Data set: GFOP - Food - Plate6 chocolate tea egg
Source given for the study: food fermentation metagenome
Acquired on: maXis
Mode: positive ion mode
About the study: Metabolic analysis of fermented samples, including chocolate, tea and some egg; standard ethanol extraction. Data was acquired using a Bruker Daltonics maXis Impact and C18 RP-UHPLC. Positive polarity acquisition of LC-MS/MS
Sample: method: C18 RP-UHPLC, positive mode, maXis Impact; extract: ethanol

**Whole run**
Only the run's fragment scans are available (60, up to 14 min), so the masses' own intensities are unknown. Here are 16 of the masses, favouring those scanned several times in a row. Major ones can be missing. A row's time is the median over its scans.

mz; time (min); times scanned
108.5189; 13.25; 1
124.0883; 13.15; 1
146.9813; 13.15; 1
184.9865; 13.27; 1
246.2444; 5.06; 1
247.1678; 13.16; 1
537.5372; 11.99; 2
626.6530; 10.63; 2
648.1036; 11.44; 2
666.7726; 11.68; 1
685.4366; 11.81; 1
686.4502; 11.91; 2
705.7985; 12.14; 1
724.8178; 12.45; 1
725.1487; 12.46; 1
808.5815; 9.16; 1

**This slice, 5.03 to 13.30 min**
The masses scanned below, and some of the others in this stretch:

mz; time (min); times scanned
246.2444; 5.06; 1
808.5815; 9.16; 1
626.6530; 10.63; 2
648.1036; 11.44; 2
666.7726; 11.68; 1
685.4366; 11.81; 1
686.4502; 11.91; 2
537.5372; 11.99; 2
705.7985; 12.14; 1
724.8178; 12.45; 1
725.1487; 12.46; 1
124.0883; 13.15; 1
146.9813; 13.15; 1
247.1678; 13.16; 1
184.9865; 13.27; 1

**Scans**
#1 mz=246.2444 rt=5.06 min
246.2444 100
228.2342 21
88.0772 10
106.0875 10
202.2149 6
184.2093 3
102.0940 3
Ion formula C14H32NO2+; adduct and structure open. A better scan would help confirm this.

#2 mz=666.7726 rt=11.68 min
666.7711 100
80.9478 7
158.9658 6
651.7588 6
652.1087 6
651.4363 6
Likely inorganic or metal-containing ion.

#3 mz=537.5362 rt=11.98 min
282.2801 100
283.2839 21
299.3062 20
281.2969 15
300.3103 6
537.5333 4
Tentatively N-[2-(hexadecanoylamino)ethyl]hexadecanamide, CCCCCCCCCCCCCCCC(=O)NCCNC(=O)CCCCCCCCCCCCCCC or a related isomer (C34H68N2O2, [M+H]+). Likely class: Fatty Acyls. A better scan would help confirm this.
Assigned peaks:
  537.5333 C34H69N2O2+ precursor
  299.3062 C18H39N2O+
  282.2801 C18H36NO+

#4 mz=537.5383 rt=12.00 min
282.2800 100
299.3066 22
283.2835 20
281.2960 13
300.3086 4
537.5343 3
Tentatively N-[2-(hexadecanoylamino)ethyl]hexadecanamide, CCCCCCCCCCCCCCCC(=O)NCCNC(=O)CCCCCCCCCCCCCCC or a related isomer (C34H68N2O2, [M+H]+). Likely class: Fatty Acyls.
Assigned peaks:
  537.5343 C34H69N2O2+ precursor
  299.3066 C18H39N2O+
  282.2800 C18H36NO+
  281.2960 C18H37N2+

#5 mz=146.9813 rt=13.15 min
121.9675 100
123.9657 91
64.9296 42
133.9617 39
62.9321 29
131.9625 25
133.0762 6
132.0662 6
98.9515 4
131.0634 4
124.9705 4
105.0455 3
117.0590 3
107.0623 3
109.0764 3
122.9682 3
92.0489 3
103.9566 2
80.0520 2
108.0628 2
Likely inorganic or metal-containing ion.

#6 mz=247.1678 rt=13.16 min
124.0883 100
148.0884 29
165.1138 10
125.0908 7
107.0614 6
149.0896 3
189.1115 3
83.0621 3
Best ion formula, uncertain: C12H19N6+. This spectrum alone may not be enough to confirm it.

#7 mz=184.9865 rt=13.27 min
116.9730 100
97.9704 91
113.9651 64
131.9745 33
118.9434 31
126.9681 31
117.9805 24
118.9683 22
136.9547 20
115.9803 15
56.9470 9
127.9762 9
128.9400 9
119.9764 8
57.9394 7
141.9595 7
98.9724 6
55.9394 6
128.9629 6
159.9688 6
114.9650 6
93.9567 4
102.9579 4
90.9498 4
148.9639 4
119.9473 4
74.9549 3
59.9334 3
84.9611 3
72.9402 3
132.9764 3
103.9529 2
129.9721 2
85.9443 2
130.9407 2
Likely inorganic or metal-containing ion. A better scan would help confirm this.

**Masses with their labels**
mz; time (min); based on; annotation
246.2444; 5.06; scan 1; probably C14H32NO2+
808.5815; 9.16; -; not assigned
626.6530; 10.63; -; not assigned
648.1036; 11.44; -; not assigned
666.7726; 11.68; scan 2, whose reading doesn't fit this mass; not assigned
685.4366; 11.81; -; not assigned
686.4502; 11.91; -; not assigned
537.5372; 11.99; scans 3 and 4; tentatively N-[2-(hexadecanoylamino)ethyl]hexadecanamide or an isomer, C34H68N2O2 [M+H]+, usually a lab contaminant
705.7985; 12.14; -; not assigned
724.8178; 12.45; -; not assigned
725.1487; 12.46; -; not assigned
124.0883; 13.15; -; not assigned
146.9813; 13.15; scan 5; probably an inorganic or metal-containing ion
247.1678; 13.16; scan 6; tentatively C12H19N6+
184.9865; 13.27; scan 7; probably an inorganic or metal-containing ion